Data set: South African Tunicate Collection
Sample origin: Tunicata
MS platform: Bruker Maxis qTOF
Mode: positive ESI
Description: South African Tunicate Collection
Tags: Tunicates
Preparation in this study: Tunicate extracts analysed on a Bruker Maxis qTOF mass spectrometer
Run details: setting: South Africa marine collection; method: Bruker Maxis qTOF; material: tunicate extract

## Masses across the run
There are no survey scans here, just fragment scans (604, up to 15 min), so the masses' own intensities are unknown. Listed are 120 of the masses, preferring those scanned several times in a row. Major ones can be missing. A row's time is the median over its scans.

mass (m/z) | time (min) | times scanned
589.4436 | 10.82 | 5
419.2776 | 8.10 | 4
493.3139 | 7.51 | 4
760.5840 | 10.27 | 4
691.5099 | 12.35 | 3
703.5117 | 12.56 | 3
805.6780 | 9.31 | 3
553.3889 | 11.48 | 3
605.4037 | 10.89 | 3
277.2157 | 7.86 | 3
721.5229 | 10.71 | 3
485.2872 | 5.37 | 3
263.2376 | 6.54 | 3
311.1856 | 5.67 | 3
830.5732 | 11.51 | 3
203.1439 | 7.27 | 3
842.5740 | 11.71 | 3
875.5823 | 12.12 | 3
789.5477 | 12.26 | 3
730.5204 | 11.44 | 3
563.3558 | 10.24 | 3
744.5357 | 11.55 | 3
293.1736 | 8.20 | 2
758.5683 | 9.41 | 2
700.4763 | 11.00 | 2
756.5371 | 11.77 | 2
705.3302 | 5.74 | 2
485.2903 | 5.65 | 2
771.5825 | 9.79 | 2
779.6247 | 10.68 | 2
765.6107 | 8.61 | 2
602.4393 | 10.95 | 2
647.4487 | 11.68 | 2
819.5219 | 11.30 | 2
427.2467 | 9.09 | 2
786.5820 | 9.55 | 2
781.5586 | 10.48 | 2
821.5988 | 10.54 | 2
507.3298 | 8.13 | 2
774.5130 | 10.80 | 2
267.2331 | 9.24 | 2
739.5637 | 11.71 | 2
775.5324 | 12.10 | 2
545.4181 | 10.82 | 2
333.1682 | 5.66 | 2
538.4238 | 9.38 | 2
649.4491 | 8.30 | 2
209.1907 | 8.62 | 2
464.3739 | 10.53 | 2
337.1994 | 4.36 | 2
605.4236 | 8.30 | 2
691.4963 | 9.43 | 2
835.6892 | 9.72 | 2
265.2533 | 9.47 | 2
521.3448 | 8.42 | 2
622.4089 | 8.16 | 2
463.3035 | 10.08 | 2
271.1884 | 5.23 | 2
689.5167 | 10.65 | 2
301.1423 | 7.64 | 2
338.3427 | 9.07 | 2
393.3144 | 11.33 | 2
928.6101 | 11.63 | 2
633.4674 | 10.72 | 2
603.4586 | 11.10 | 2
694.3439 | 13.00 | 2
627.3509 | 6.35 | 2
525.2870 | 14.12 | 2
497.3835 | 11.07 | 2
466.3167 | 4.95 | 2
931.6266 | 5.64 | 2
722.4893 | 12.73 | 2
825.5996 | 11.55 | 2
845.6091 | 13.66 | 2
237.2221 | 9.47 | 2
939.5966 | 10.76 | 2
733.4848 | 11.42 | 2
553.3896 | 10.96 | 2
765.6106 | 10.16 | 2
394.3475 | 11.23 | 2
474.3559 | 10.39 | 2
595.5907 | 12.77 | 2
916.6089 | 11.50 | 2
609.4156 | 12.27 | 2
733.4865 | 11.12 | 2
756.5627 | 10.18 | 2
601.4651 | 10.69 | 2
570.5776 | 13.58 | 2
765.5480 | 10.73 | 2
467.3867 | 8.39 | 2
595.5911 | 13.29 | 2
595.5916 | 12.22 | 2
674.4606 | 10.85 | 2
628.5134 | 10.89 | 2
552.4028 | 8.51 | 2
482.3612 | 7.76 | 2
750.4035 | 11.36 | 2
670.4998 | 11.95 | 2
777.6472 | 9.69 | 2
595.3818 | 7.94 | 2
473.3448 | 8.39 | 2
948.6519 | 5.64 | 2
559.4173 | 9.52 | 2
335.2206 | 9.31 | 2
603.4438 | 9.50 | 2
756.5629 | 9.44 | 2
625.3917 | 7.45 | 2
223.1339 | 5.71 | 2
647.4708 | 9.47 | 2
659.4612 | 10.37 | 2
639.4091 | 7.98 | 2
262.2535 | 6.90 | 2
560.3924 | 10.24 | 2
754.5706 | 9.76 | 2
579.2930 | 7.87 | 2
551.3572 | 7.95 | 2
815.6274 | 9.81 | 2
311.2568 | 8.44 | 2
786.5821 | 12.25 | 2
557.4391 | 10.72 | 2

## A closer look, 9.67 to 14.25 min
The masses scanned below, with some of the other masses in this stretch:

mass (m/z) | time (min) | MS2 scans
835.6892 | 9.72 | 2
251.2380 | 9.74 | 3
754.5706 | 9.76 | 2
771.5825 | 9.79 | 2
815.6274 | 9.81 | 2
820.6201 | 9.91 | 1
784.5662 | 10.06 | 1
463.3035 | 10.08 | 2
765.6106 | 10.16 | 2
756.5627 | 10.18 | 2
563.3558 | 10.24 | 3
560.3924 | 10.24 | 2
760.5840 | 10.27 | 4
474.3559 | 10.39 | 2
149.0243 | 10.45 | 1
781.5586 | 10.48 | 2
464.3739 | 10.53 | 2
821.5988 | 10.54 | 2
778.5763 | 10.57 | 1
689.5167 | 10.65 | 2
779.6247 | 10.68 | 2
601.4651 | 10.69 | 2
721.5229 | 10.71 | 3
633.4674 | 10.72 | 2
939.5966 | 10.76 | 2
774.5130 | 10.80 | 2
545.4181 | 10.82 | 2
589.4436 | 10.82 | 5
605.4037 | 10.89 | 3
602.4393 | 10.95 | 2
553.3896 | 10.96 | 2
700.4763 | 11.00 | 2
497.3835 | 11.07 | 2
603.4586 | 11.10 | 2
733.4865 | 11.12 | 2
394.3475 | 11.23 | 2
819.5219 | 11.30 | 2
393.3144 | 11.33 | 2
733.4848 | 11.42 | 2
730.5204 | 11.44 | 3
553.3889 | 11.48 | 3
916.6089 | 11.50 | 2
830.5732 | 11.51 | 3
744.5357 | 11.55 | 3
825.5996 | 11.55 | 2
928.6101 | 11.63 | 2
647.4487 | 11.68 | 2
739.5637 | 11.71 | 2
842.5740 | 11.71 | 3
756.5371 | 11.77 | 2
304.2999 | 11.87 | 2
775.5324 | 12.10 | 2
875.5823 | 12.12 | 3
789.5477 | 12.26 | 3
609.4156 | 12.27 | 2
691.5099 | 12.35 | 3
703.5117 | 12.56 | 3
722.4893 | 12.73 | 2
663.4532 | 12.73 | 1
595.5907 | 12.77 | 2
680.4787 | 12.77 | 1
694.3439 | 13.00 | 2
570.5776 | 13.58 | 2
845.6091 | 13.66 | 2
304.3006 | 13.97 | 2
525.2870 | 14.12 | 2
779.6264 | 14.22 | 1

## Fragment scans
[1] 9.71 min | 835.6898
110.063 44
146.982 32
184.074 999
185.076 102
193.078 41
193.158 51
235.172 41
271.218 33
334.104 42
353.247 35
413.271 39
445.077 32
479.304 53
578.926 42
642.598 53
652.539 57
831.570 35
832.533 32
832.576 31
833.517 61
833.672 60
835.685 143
The ion is C46H96N2O8P+. Estimated probability 0.98.
Annotated peaks:
  184.074 C5H15NO4P+
  193.158 C13H21O+
  642.598 C39H81NO3P+
  835.685 C46H96N2O8P+ (precursor)

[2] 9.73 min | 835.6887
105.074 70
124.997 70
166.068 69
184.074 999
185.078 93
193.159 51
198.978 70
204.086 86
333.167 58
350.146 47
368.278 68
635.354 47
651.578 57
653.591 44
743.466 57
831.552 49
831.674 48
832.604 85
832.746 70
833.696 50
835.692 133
Ion formula probably C46H96N2O8P+. Estimated probability 0.85.
Annotated peaks:
  184.074 C5H15NO4P+
  193.159 C13H21O+
  204.086 C8H14NO5+
  368.278 C21H38NO4+
  651.578 C36H80N2O5P+
  653.591 C44H77O3+
  835.692 C46H96N2O8P+ (precursor)

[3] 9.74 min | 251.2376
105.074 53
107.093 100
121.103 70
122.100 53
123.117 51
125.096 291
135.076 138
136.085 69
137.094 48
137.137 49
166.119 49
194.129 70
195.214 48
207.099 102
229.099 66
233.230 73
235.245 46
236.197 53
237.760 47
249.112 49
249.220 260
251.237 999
Ion formula probably C17H31O+.

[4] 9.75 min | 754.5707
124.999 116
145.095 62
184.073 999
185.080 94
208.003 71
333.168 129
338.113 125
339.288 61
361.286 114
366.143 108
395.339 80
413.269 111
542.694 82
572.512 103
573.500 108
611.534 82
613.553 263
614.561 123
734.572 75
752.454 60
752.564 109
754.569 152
Ion formula probably C43H81NO7P+. Estimated probability 0.66.
Annotated peaks:
  124.999 C2H6O4P+
  184.073 C5H15NO4P+
  185.080 C9H13O4+
  339.288 C21H39O3+
  361.286 C20H42O3P+
  613.553 C41H73O3+
  614.561 C37H77NO3P+

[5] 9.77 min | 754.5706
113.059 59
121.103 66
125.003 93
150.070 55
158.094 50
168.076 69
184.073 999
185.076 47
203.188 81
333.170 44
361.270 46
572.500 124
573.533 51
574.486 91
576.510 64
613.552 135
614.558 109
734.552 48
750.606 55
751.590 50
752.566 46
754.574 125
Ion formula probably C43H81NO7P+. Estimated probability 0.65.
Annotated peaks:
  113.059 C6H9O2+
  184.073 C5H15NO4P+
  574.486 C36H64NO4+
  576.510 C33H71NO4P+
  754.574 C43H81NO7P+ (precursor)

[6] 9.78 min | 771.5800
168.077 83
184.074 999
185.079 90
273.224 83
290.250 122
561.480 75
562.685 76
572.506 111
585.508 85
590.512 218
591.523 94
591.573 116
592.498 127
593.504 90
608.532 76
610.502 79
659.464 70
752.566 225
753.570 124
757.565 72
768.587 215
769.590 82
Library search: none. No formula scored well. Precursor loses H2O to 753.570.

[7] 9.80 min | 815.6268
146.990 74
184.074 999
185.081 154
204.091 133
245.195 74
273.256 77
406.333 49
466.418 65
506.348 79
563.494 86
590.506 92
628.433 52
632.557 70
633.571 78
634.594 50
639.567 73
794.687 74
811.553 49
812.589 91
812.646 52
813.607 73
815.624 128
Ion formula probably C45H88N2O8P+.
Annotated peaks:
  184.074 C5H15NO4P+
  185.081 C9H13O4+
  406.333 C25H44NO3+
  628.433 C34H63NO7P+
  815.624 C45H88N2O8P+ (precursor)

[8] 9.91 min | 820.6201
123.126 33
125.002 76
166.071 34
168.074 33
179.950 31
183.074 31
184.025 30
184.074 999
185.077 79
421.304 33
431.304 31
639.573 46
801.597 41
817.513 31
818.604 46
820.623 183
[M+H]+ of PC O-40:6, C48H86NO7P (rule-based lipid annotation). Sum composition; the individual chains are not resolved.
Annotated peaks:
  184.074 C5H15NO4P+
  639.573 C43H75O3+
  820.623 C48H87NO7P+ (precursor)

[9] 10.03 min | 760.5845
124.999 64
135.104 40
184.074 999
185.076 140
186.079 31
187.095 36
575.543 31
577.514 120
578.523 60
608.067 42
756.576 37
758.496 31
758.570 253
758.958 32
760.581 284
Level 3: PC 34:1 | C42H82NO8P | [M+H]+. Only the total of carbons and double bonds is known.
Annotated peaks:
  124.999 C2H6O4P+
  184.074 C5H15NO4P+
  760.581 C42H83NO8P+ (precursor)

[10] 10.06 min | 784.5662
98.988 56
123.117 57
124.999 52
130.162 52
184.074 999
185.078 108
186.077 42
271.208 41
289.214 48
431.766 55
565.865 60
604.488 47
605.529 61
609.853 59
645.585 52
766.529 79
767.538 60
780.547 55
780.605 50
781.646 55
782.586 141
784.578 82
Ion formula probably C44H83NO6PS+. Estimated probability 0.75. Class: Glycerophospholipids.
Annotated peaks:
  123.117 C9H15+
  184.074 C5H15NO4P+
  767.538 C44H80O6PS+
  784.578 C44H83NO6PS+ (precursor)

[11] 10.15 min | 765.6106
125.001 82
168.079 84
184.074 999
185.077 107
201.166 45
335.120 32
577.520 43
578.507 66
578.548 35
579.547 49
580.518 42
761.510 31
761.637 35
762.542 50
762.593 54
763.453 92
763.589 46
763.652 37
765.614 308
A weak lead: PC 33:0, C41H82NO8P, [M+NH4]+. Estimated probability 0.66.
Annotated peaks:
  125.001 C2H6O4P+
  168.079 C5H15NO3P+
  184.074 C5H15NO4P+
  579.547 C36H71N2O3+
  765.614 C41H86N2O8P+ (precursor)

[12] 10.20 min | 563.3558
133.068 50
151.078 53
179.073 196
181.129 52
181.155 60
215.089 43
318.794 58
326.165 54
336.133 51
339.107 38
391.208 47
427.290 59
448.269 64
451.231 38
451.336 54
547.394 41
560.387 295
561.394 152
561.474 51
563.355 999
Ion formula probably C30H52NaO8+. This scan alone may not settle the call.

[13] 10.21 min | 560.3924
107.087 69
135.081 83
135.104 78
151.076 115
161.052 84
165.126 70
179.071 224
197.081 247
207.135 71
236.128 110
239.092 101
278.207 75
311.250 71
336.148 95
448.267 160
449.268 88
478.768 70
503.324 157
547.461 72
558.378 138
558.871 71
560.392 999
Ion formula probably C31H55NNaO6+. This scan alone may not settle the call. Estimated probability 0.70.
Annotated peaks:
  107.087 C8H11+
  135.081 C9H11O+
  151.076 C9H11O2+
  165.126 C9H18NaO+
  179.071 C10H11O3+
  197.081 C10H13O4+
  207.135 C11H20NaO2+
  236.128 C13H18NO3+
  239.092 C12H15O5+
  448.267 C23H39NNaO6+
  560.392 C31H55NNaO6+ (precursor)

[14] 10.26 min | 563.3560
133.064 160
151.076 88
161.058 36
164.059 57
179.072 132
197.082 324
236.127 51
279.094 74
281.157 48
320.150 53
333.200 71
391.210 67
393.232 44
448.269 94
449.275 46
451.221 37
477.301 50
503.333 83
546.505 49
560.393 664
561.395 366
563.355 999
Ion formula probably C30H52NaO8+.

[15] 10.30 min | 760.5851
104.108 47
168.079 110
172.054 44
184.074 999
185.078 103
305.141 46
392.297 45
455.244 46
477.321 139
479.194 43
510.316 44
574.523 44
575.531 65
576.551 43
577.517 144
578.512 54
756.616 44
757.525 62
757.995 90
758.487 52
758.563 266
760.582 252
PC 34:1, C42H82NO8P, [M+H]+; phosphatidylcholine by its class-specific fragments.
Annotated peaks:
  104.108 C5H14NO+
  168.079 C5H15NO3P+
  184.074 C5H15NO4P+
  392.297 C27H38NO+
  510.316 C24H49NO8P+
  574.523 C37H68NO3+
  760.582 C42H83NO8P+ (precursor)

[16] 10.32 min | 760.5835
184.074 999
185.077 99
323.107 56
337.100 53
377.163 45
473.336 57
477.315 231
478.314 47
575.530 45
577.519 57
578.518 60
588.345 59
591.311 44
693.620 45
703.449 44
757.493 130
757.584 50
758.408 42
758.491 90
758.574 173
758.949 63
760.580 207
[M+H]+ of PC 34:1, C42H82NO8P (rule-based lipid annotation). Only the total of carbons and double bonds is known.
Annotated peaks:
  184.074 C5H15NO4P+
  577.519 C37H69O4+
  578.518 C36H68NO4+
  760.580 C42H83NO8P+ (precursor)

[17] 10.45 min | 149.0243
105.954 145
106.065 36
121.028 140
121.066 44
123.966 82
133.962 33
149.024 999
Reads as inorganic or metal-containing ion. Estimated probability 0.80.

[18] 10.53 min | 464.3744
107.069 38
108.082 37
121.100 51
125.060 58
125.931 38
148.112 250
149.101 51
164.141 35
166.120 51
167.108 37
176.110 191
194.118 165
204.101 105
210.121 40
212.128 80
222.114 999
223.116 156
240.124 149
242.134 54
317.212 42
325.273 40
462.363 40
The ion is C28H50NO4+. Estimated probability 0.93. Class: Fatty Acyls.
Annotated peaks:
  121.100 C9H13+
  125.060 C7H9O2+
  148.112 C10H14N+
  194.118 C11H16NO2+
  204.101 C12H14NO2+
  212.128 C11H18NO3+
  222.114 C12H16NO3+
  240.124 C12H18NO4+

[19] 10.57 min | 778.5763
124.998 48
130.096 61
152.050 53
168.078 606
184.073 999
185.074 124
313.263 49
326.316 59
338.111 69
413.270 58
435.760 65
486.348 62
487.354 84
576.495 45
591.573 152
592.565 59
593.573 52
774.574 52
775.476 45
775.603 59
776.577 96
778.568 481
Ion formula probably C45H81NO7P+. Estimated probability 0.75. Class: Glycerophospholipids.
Annotated peaks:
  152.050 C11H6N+
  168.078 C5H15NO3P+
  184.073 C5H15NO4P+
  487.354 C27H52O5P+
  591.573 C39H75O3+
  592.565 C38H74NO3+
  778.568 C45H81NO7P+ (precursor)

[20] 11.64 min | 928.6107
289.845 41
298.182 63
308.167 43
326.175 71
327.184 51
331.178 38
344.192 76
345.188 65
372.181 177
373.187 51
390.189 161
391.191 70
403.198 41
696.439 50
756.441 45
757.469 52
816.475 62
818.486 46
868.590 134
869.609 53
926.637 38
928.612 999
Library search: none. No formula scored well. Precursor loses C2H4O2 to 868.590.

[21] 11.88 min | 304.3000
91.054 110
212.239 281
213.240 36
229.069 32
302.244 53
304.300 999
The ion is C21H38N+. Estimated probability 1.00.
Annotated peaks:
  91.054 C7H7+
  212.239 C14H30N+
  304.300 C21H38N+ (precursor)

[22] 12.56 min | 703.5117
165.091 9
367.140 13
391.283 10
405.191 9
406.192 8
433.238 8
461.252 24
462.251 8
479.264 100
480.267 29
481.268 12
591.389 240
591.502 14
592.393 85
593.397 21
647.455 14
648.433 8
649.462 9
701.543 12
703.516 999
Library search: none. Ranked ion formulas (unconfirmed): C40H72NaO8+, score 0.15.

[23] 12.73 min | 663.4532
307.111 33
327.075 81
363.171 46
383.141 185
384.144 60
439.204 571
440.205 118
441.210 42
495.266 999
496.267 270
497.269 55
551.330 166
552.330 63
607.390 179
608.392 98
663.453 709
[M+H]+, C42H63O4P, CC(C)(C)c1ccc(OP(=O)(Oc2ccc(C(C)(C)C)cc2C(C)(C)C)Oc2ccc(C(C)(C)C)cc2C(C)(C)C)c(C(C)(C)C)c1, Tris(2,4-di-tert-butylphenyl)phosphate [level 2] Isomers are not excluded.
Annotated peaks:
  383.141 C22H24O4P+
  439.204 C26H32O4P+
  495.266 C30H40O4P+
  551.330 C34H48O4P+
  607.390 C38H56O4P+
  663.453 C42H64O4P+ (precursor)

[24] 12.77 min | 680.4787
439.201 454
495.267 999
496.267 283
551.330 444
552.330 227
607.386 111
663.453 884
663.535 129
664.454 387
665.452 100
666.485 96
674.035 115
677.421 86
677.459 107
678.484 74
Elutes with scan 23, and the two masses fit one molecule, C42H63O4P, as [M+H]+ there and [M+NH4]+ here. So this ion is probably C42H67NO4P+.
Annotated peaks:
  439.201 C26H32O4P+
  495.267 C30H40O4P+
  551.330 C34H48O4P+
  663.453 C42H64O4P+

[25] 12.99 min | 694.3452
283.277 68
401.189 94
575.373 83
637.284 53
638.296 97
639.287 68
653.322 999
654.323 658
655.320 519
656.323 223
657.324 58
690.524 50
Ion C39H46FN7O2P+; neutral C39H45FN7O2P, RDBE 21; structure open.
Annotated peaks:
  637.284 C36H39FN6O2P+
  653.322 C37H43FN6O2P+

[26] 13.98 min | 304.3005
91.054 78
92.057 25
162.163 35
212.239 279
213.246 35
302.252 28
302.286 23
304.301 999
Benzododecinium, CCCCCCCCCCCC[N+](C)(C)Cc1ccccc1 or a close isomer (C21H38N, [M]+). Estimated probability 0.95. Class: Benzene and substituted derivatives.
Annotated peaks:
  91.054 C7H7+
  212.239 C14H30N+
  304.301 C21H38N+ (precursor)

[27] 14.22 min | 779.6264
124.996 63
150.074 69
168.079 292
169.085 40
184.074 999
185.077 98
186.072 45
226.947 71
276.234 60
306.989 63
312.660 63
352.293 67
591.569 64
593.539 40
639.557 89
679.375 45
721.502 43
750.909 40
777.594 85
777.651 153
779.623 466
Ion formula probably C42H88N2O8P+. Estimated probability 0.67.
Annotated peaks:
  168.079 C5H15NO3P+
  184.074 C5H15NO4P+
  276.234 C18H30NO+
  779.623 C42H88N2O8P+ (precursor)

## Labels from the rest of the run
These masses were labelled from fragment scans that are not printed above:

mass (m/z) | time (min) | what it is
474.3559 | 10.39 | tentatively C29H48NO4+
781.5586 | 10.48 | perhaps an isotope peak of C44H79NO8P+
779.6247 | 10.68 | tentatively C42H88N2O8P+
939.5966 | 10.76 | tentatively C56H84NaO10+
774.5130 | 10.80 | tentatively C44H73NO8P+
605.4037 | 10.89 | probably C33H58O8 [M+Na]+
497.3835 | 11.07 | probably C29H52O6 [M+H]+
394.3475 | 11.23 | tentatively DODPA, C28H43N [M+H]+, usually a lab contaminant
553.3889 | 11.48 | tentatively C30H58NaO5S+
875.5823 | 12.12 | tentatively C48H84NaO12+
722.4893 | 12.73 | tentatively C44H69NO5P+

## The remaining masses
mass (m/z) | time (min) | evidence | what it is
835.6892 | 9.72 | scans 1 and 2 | C46H96N2O8P+
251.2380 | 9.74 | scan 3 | tentatively C17H31O+
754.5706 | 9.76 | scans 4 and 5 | tentatively C43H81NO7P+
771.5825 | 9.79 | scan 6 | unassigned
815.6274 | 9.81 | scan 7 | tentatively C45H88N2O8P+
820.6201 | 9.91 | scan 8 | PC O-40:6, C48H86NO7P [M+H]+
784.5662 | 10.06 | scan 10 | tentatively C44H83NO6PS+
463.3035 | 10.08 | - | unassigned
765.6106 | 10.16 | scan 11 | tentatively PC 33:0, C41H82NO8P [M+NH4]+
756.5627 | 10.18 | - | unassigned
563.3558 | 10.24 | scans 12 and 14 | tentatively C30H52NaO8+
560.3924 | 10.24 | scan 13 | tentatively C31H55NNaO6+
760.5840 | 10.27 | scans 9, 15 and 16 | PC 34:1, C42H82NO8P [M+H]+
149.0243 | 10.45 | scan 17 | probably an inorganic or metal-containing ion
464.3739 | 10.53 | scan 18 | C28H50NO4+
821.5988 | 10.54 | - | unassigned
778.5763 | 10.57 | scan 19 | tentatively C45H81NO7P+
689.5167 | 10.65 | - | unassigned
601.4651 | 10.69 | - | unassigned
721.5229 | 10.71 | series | probably a PEG-type polymer or detergent, one of a series with steps of C2H4O
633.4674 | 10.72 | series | probably a PEG-type polymer or detergent, one of a series with steps of C2H4O
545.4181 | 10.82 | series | probably a PEG-type polymer or detergent, one of a series with steps of C2H4O
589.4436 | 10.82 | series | probably a PEG-type polymer or detergent, one of a series with steps of C2H4O
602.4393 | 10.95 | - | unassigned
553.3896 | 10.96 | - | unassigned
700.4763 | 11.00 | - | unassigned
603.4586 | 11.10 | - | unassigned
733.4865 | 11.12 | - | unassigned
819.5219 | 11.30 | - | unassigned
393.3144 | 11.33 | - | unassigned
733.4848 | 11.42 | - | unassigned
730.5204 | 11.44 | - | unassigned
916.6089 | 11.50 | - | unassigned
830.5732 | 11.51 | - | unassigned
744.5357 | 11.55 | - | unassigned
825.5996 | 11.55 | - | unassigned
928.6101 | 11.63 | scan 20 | unassigned
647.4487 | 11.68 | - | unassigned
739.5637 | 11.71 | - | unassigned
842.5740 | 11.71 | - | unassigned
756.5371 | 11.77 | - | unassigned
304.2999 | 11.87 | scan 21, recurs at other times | C21H38N+ (perhaps background, or a peak's tail)
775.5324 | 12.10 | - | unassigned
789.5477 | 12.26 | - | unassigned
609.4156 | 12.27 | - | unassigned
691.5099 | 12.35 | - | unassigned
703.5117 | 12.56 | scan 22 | unassigned
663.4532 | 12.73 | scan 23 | putatively Tris(2,4-di-tert-butylphenyl)phosphate, C42H63O4P [M+H]+, usually a lab contaminant
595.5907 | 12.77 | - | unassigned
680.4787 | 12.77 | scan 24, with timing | probably [M+NH4]+ of the molecule that gives 663.4532 (putatively Tris(2,4-di-tert-butylphenyl)phosphate), usually a lab contaminant
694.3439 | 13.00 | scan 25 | C39H46FN7O2P+
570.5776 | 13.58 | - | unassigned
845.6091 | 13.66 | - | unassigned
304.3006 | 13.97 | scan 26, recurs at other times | Benzododecinium or an isomer, C21H38N [M]+, usually a lab contaminant (perhaps background, or a peak's tail)
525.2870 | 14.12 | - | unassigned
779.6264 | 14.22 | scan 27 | tentatively C42H88N2O8P+

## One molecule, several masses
- At 12.73 min, 2 masses probably come from one molecule, putatively Tris(2,4-di-tert-butylphenyl)phosphate (C42H63O4P), usually a lab contaminant: 663.4532 [M+H]+ and 680.4787 [M+NH4]+.